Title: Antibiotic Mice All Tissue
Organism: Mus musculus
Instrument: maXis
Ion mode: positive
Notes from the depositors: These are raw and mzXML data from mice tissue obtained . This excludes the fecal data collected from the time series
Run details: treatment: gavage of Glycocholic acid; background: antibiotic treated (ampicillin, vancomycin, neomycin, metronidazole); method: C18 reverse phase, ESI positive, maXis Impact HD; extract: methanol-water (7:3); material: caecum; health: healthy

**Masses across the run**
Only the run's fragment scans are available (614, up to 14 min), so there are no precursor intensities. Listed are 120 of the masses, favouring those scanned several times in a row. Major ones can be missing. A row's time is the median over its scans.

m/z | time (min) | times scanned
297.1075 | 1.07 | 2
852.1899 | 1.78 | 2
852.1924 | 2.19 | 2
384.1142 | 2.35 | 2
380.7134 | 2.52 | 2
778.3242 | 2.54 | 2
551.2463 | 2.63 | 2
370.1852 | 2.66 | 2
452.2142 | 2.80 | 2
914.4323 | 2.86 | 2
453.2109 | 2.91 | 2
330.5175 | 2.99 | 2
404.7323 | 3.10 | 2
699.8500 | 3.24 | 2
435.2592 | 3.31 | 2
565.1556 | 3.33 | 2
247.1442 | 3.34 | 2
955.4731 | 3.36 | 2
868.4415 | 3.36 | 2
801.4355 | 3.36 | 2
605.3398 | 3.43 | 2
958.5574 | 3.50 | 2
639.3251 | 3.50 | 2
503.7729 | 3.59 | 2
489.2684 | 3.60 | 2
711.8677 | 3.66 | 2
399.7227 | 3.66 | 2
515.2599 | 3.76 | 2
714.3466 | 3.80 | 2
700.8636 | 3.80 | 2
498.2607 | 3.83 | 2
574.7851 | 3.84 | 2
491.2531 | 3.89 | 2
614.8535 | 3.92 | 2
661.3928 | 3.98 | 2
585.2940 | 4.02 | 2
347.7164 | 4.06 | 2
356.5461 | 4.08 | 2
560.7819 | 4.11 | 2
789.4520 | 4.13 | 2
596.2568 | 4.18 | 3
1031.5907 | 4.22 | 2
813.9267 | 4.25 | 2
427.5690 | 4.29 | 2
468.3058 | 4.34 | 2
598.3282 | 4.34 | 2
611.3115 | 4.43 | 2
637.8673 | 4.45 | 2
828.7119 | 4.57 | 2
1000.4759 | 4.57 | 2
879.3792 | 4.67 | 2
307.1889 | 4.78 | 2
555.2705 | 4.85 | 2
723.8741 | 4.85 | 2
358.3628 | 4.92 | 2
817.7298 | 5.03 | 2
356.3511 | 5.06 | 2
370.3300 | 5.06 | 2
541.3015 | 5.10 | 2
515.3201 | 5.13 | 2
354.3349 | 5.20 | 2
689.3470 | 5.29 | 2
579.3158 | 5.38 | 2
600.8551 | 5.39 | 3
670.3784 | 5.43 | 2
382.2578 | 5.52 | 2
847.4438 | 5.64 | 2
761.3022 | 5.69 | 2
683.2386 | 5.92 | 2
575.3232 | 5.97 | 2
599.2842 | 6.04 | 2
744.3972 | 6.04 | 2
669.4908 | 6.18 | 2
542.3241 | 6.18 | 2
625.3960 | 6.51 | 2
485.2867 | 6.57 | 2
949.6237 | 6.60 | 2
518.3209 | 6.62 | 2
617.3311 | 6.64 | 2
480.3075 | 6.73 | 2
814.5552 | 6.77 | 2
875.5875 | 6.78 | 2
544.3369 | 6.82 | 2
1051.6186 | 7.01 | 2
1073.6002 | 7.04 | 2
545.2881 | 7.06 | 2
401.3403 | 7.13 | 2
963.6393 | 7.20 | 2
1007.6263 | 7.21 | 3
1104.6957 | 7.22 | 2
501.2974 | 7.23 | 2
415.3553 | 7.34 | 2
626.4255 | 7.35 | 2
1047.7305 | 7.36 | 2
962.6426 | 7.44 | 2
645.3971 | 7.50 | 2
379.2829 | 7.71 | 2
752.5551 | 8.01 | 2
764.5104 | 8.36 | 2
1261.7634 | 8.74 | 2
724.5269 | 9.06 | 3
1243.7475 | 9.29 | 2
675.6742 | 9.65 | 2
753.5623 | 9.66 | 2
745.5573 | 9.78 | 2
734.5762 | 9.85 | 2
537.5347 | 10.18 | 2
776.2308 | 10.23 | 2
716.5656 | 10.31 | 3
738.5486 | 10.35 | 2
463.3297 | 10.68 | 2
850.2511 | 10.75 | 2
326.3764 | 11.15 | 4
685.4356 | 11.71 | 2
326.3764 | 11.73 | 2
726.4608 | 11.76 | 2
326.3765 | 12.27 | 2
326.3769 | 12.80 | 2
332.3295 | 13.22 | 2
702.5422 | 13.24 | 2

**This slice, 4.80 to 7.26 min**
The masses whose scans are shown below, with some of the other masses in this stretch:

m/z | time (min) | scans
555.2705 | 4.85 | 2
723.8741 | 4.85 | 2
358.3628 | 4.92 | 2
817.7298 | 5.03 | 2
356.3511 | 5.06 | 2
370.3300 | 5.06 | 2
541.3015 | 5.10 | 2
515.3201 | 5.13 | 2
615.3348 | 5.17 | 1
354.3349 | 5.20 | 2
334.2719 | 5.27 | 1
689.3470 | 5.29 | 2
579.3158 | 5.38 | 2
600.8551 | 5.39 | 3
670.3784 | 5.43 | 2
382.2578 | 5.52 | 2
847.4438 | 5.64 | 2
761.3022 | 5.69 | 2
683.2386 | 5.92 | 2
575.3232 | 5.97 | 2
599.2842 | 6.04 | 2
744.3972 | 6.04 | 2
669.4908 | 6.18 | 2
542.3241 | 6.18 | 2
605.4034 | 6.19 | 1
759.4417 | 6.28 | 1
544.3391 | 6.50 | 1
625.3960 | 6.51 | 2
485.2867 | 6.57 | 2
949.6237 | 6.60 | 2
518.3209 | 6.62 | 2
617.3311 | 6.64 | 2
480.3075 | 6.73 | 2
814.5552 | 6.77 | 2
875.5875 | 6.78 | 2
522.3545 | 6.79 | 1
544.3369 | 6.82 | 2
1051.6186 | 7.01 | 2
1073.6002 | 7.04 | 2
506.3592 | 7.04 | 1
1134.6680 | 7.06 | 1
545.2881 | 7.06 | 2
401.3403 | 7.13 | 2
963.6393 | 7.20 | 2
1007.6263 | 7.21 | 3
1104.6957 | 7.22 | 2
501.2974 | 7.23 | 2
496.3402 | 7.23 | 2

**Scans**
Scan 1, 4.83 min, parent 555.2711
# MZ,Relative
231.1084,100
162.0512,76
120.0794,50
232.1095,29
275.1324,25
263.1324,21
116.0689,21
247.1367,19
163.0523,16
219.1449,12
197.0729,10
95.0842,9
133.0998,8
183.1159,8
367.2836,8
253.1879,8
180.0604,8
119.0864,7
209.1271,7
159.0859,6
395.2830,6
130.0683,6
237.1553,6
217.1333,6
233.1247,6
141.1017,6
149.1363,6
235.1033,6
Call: Small ions: 119.0864 C9H11+. Formula: undetermined. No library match.

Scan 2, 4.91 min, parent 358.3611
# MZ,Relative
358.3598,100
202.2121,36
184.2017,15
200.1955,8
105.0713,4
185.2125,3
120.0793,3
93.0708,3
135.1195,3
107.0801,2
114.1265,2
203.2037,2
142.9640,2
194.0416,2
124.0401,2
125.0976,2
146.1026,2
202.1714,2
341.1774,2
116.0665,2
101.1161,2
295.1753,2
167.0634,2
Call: Small ions: 124.0401 C6H6NO2+, 93.0708 C7H9+. Formula: undetermined. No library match.

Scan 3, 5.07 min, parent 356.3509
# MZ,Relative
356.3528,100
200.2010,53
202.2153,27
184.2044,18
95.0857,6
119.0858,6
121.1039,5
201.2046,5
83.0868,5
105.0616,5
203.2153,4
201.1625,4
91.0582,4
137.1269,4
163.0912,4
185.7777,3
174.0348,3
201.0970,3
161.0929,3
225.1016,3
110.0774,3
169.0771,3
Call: Best ion formula, uncertain: C22H46NO2+. This spectrum alone may not be enough to confirm it. (p = 0.55).
Peak formulas, by exact mass:
- 95.0857: C7H11+
- 119.0858: C9H11+
- 200.2010: C12H26NO+
- 356.3528: C22H46NO2+ (precursor)

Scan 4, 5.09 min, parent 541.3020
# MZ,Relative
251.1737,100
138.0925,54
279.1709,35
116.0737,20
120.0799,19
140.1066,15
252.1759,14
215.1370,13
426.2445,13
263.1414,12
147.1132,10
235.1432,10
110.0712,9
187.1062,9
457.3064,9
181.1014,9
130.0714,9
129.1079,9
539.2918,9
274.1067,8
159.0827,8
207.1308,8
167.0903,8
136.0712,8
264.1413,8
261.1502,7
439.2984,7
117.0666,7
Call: Best ion formula, uncertain: C29H41N4O6+. This scan alone may not settle the call. (p = 0.73).
Peak formulas, by exact mass:
- 110.0712: C5H8N3+
- 117.0666: C4H9N2O2+
- 120.0799: C8H10N+
- 136.0712: C3H10N3O3+
- 140.1066: C8H14NO+
- 147.1132: C6H15N2O2+
- 181.1014: C14H13+
- 235.1432: C13H19N2O2+
- 263.1414: C17H17N3+•
- 274.1067: C15H16NO4+
- 279.1709: C15H23N2O3+
- 457.3064: C27H41N2O4+

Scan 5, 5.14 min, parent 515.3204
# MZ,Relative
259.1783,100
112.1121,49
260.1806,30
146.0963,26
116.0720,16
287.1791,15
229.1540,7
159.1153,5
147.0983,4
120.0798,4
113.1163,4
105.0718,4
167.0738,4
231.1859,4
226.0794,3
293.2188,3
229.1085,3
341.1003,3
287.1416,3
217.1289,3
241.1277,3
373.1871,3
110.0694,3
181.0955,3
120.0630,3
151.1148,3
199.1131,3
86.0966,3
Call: Likely formula C28H42N4O5 ([M+H]+, ion C28H43N4O5+). (p = 0.82). Likely class: Carboxylic acids and derivatives.
Peak formulas, by exact mass:
- 112.1121: C7H14N+
- 120.0798: C8H10N+
- 146.0963: C10H12N+
- 229.1540: C11H21N2O3+

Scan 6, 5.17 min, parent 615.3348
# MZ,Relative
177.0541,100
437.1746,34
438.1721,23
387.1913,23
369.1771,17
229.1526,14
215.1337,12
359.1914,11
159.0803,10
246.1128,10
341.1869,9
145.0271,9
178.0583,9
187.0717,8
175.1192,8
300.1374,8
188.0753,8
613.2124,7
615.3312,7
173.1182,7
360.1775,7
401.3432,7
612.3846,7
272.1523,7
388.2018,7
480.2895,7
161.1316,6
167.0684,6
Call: Small ions: 173.1182 C9H17O3+, 161.1316 C12H17+. Formula: undetermined. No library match.

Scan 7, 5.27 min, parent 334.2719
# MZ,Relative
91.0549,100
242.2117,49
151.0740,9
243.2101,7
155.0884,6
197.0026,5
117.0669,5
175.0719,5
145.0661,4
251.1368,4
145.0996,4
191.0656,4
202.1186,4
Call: Small ions: 91.0549 C7H7+. Often a marker: 91.0549 (benzyl or tropylium); isomers are possible. Ranked ion formulas (unconfirmed): C21H36NO2+, score 0.37. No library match.

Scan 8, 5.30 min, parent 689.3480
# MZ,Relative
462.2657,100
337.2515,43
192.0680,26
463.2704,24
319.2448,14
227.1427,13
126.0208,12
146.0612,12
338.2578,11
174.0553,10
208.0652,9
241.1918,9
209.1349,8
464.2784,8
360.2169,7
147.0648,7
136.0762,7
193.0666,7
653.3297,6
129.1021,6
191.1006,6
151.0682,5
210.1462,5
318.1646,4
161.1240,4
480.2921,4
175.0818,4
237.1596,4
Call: Best ion formula, uncertain: C36H53N2O9S+. (p = 0.53).
Structure candidates for C36H52N2O9S [M+H]+, most likely first:
- 16% CC(CCC(=O)NCCS(=O)(=O)O)C1CCC2C3C(O)CC4CC(OC(=O)CC5C(=O)Nc6ccccc65)CCC4(C)C3CC(O)C12C (in silico)
- 84% none of these
Peak formulas, by exact mass:
- 129.1021: C6H13N2O+
- 136.0762: C8H10NO+
- 147.0648: C6H11O4+
- 174.0553: C10H8NO2+
- 209.1349: C13H21S+
- 227.1427: C16H19O+
- 241.1918: C13H25N2O2+
- 319.2448: C21H35S+
- 360.2169: C21H30NO4+
- 464.2784: C29H38NO4+

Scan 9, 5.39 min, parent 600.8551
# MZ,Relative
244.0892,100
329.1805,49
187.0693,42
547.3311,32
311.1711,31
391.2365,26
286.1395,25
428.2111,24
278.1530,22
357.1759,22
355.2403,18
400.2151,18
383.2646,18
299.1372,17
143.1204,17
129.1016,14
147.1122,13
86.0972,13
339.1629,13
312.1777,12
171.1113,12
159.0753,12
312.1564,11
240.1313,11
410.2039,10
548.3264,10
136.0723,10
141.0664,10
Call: Small ions: 147.1122 C6H15N2O2+, 86.0972 C5H12N+. Formula: undetermined. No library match.

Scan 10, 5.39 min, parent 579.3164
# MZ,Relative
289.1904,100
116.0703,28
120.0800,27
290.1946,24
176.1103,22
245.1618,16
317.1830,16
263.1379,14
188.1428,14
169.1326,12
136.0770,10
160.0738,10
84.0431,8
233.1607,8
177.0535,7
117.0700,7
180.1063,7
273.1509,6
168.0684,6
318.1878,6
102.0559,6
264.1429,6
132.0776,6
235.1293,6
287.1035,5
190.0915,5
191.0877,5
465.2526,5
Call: Likely formula C32H42N4O6 ([M+H]+, ion C32H43N4O6+). (p = 0.76).
Peak formulas, by exact mass:
- 102.0559: C4H8NO2+
- 116.0703: C5H10NO2+
- 117.0700: C9H9+
- 120.0800: C8H10N+
- 132.0776: C4H10N3O2+
- 169.1326: C9H17N2O+
- 188.1428: C13H18N+
- 233.1607: C9H21N4O3+
- 235.1293: C9H19N2O5+
- 263.1379: C14H19N2O3+
- 287.1035: C15H15N2O4+
- 289.1904: C17H25N2O2+
- 317.1830: C13H25N4O5+
- 465.2526: C31H33N2O2+

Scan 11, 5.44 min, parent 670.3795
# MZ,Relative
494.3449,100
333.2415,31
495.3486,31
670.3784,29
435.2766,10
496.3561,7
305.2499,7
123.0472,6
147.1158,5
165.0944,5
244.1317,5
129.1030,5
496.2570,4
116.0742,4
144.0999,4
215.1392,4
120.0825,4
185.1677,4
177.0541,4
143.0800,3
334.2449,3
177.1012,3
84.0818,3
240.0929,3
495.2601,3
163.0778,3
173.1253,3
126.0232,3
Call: Best ion formula, uncertain: C34H56NO12+. (p = 0.90).
Peak formulas, by exact mass:
- 333.2415: C21H33O3+
- 435.2766: C25H39O6+
- 496.2570: C25H38NO9+
- 670.3784: C34H56NO12+ (precursor)

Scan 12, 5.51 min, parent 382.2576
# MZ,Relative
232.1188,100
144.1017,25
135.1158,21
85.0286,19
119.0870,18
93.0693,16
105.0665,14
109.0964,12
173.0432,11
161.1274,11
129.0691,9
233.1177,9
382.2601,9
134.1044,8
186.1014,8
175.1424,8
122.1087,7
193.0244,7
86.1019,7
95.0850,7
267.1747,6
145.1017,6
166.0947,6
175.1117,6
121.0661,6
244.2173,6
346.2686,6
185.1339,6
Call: Best ion formula, uncertain: C21H36NO5+. (p = 0.85).
Structure candidates for C21H32O5 [M+NH4]+, most likely first:
- 10% Aulacocarpine a, COC(=O)C(=CCC1C2(CCC3C(C)(C)C(O)CCC13C)CO2)C1CO1
- 3% C=C1CCC2C(C)(CO)C(O)CCC2(C)C1CC(OC)C1=CCOC1=O
- 87% none of these
Peak formulas, by exact mass:
- 85.0286: C4H5O2+
- 93.0693: C7H9+
- 95.0850: C7H11+
- 129.0691: C10H9+
- 144.1017: C7H14NO2+
- 145.1017: C11H13+
- 175.1117: C12H15O+
- 232.1188: C10H18NO5+
- 267.1747: C19H23O+
- 382.2601: C21H36NO5+ (precursor)

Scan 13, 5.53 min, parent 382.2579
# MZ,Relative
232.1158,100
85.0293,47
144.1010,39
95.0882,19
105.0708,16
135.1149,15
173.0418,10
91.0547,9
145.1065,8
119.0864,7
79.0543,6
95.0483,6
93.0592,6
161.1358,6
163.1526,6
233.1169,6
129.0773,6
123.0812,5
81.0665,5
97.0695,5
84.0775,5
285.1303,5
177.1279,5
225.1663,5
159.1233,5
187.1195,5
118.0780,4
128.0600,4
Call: [M+H]+ of CAR 14:3;O, C21H35NO5 (rule-based lipid annotation). Only the carbons, unsaturation and extra oxygens of the chain are known.
Peak formulas, by exact mass:
- 79.0543: C6H7+
- 85.0293: C4H5O2+
- 91.0547: C7H7+
- 95.0483: C6H7O+
- 105.0708: C8H9+
- 119.0864: C9H11+
- 123.0812: C8H11O+
- 144.1010: C7H14NO2+
- 177.1279: C12H17O+

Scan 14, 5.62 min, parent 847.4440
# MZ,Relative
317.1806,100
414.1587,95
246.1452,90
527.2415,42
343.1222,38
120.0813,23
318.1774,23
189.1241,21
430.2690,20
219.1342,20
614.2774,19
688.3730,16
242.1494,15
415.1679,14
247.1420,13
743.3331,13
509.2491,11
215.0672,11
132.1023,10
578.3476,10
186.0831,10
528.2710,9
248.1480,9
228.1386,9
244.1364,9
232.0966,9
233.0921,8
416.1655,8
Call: Small ions: 132.1023 C6H14NO2+, 120.0813 C8H10N+. Often a marker: 120.0813 (phenylalanine immonium); isomers are possible. Formula: undetermined. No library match.

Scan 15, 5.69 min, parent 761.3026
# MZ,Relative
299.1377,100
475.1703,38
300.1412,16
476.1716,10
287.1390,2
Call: [M+H]+ of C39H44N4O12; a weak lead is Bilirubin glucuronide, C=CC1=C(C)C(=Cc2[nH]c(Cc3[nH]c(C=C4NC(=O)C(C)=C4C=C)c(C)c3CCC(=O)O)c(CCC(=O)OC3OC(C(=O)O)C(O)C(O)C3O)c2C)NC1=O or something close to it. (p = 0.53). Likely class: Tetrapyrroles and derivatives.
Structure candidates for C39H44N4O12 [M+H]+, most likely first:
- 23% Bilirubin glucuronide, C=CC1=C(C)C(=Cc2[nH]c(Cc3[nH]c(C=C4NC(=O)C(C)=C4C=C)c(C)c3CCC(=O)O)c(CCC(=O)OC3OC(C(=O)O)C(O)C(O)C3O)c2C)NC1=O
- 21% mono(glucosyluronic acid)bilirubin, C=CC1=C(C)C(=Cc2[nH]c(Cc3[nH]c(C=C4NC(=O)C(C)=C4C=C)c(C)c3CCC(=O)OC3OC(C(=O)O)C(O)C(O)C3O)c(CCC(=O)O)c2C)NC1=O
- 3% C=CC1=C(C)C(=Cc2[nH]c(Cc3[nH]c(C=C4NC(=O)C(C)=C4C=C)c(C)c3CCC(=O)O)c(CCC(=O)OC3C(O)C(O)OC(C(=O)O)C3O)c2C)NC1=O
- 3% C=CC1=C(C)C(=Cc2[nH]c(Cc3[nH]c(C=C4NC(=O)C(C)=C4C=C)c(C)c3CCC(=O)O)c(CCC(=O)OC3C(O)OC(C(=O)O)C(O)C3O)c2C)NC1=O
- 50% none of these
Peak formulas, by exact mass:
- 299.1377: C17H19N2O3+
- 475.1703: C23H27N2O9+

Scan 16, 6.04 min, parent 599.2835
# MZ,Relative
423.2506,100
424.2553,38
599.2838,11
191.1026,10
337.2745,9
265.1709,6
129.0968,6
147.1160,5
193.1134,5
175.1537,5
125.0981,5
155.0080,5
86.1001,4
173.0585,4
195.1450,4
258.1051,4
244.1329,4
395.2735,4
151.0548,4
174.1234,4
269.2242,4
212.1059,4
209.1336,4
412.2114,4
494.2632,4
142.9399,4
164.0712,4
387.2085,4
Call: Best ion formula, uncertain: C31H44NaO10+. This scan alone may not settle the call. (p = 0.71).
Peak formulas, by exact mass:
- 147.1160: C11H15+
- 151.0548: C12H7+
- 337.2745: C21H37O3+
- 395.2735: C30H35+
- 423.2506: C25H36NaO4+
- 599.2838: C31H44NaO10+ (precursor)

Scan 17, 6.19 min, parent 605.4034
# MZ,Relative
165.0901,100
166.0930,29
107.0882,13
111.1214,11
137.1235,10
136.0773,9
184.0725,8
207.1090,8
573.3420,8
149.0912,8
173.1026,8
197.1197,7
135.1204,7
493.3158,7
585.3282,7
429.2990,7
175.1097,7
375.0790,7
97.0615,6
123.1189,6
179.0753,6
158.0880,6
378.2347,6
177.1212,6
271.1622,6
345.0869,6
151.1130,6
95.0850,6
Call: The ion is C35H57O8+. (p = 0.96). Likely class: Prenol lipids.
Peak formulas, by exact mass:
- 95.0850: C7H11+
- 165.0901: C10H13O2+
- 429.2990: C27H41O4+
- 493.3158: C28H45O7+

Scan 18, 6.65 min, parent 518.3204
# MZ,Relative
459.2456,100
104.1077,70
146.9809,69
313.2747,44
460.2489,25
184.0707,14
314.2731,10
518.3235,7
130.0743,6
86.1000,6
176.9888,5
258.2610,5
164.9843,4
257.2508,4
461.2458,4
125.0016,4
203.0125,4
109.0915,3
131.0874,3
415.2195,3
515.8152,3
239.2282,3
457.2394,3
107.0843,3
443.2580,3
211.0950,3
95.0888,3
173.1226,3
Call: Level 3: C24H50NO7P | [M+Na]+ | LPC 16:0 or isomer. The spectrum gives chain length, not branching or attachment site.
Peak formulas, by exact mass:
- 104.1077: C5H14NO+
- 146.9809: C2H5NaO4P+
- 313.2747: C19H37O3+
- 459.2456: C21H41NaO7P+
- 518.3235: C24H50NNaO7P+ (precursor)

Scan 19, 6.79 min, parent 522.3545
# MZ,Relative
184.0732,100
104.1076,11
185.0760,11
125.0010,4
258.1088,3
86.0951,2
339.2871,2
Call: LPC 18:1, C26H52NO7P, [M+H]+; lysophosphatidylcholine by its class-specific fragments.
Peak formulas, by exact mass:
- 104.1076: C5H14NO+
- 184.0732: C5H15NO4P+

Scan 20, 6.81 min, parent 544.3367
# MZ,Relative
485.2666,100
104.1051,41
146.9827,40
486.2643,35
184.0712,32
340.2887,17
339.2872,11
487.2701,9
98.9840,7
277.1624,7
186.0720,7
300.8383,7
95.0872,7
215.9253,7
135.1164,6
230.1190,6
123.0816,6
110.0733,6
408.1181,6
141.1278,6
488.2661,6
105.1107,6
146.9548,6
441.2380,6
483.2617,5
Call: Elutes with scan 19, and the two masses fit one molecule, C26H52NO7P, as [M+H]+ there and [M+Na]+ here. The ion is then C26H52NNaO7P+.
Peak formulas, by exact mass:
- 135.1164: C10H15+
- 141.1278: C9H17O+
- 146.9827: C2H5NaO4P+
- 339.2872: C19H40NaO3+
- 441.2380: C21H39NaO6P+
- 485.2666: C23H43NaO7P+

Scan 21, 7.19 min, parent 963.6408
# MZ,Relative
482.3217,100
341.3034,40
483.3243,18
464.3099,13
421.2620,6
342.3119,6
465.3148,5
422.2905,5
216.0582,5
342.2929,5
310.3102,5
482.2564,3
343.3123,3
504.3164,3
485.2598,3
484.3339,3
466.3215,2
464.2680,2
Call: The ion is C46H97N2O14P2+. (p = 0.95). Likely class: Glycerophospholipids.
Peak formulas, by exact mass:
- 310.3102: C20H40NO+
- 341.3034: C21H41O3+
- 422.2905: C24H40NO5+

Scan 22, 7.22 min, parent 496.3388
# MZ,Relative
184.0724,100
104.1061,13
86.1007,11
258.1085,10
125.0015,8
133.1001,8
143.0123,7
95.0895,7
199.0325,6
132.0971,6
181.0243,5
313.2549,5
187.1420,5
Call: Lipid: LPC 16:0 (C24H50NO7P, [M+H]+).
Peak formulas, by exact mass:
- 104.1061: C5H14NO+
- 184.0724: C5H15NO4P+

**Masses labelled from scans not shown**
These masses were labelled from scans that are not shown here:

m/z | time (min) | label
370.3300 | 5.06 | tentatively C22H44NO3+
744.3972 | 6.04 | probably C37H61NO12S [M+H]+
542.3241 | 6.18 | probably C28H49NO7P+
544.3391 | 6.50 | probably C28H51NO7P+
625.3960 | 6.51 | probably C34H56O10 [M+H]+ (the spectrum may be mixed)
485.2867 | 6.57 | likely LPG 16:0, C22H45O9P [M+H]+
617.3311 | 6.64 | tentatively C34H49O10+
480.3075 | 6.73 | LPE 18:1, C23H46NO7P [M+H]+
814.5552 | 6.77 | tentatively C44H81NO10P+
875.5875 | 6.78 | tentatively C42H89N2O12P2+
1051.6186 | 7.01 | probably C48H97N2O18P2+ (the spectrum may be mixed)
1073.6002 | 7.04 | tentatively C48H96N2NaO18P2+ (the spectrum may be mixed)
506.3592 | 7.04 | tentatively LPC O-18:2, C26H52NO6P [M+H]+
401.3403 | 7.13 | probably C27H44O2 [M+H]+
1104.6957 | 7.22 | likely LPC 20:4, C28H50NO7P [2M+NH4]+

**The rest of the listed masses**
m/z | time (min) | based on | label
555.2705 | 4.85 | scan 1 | unknown
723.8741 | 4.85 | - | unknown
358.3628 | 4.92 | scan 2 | unknown
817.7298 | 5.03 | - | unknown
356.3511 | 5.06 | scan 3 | tentatively C22H46NO2+
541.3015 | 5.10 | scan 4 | tentatively C29H41N4O6+
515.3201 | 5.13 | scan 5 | probably C28H42N4O5 [M+H]+
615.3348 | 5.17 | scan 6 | unknown
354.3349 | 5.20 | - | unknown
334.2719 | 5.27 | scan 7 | unknown
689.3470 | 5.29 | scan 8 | tentatively C36H53N2O9S+
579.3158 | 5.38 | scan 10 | probably C32H42N4O6 [M+H]+
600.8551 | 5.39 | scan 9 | unknown
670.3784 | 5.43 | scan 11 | tentatively C34H56NO12+
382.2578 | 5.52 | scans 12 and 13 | CAR 14:3;O, C21H35NO5 [M+H]+
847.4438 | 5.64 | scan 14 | unknown
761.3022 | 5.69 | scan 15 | tentatively Bilirubin glucuronide or an isomer, C39H44N4O12 [M+H]+
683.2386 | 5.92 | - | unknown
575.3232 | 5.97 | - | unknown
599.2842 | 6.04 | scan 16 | tentatively C31H44NaO10+
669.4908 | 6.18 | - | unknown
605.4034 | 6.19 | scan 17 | C35H57O8+
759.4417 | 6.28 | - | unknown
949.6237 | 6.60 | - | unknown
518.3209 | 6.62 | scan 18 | tentatively LPC 16:0 or an isomer, C24H50NO7P [M+Na]+
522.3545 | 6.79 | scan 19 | LPC 18:1, C26H52NO7P [M+H]+
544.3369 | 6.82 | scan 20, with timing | probably [M+Na]+ of the molecule that gives 522.3545 (LPC 18:1)
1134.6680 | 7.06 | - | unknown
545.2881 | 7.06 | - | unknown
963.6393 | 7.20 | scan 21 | C46H97N2O14P2+
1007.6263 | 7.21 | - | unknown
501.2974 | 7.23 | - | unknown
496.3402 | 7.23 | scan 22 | LPC 16:0, C24H50NO7P [M+H]+

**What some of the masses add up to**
- At 6.79 min, 2 masses probably come from one molecule, LPC 18:1 (C26H52NO7P): 522.3545 [M+H]+ and 544.3369 [M+Na]+.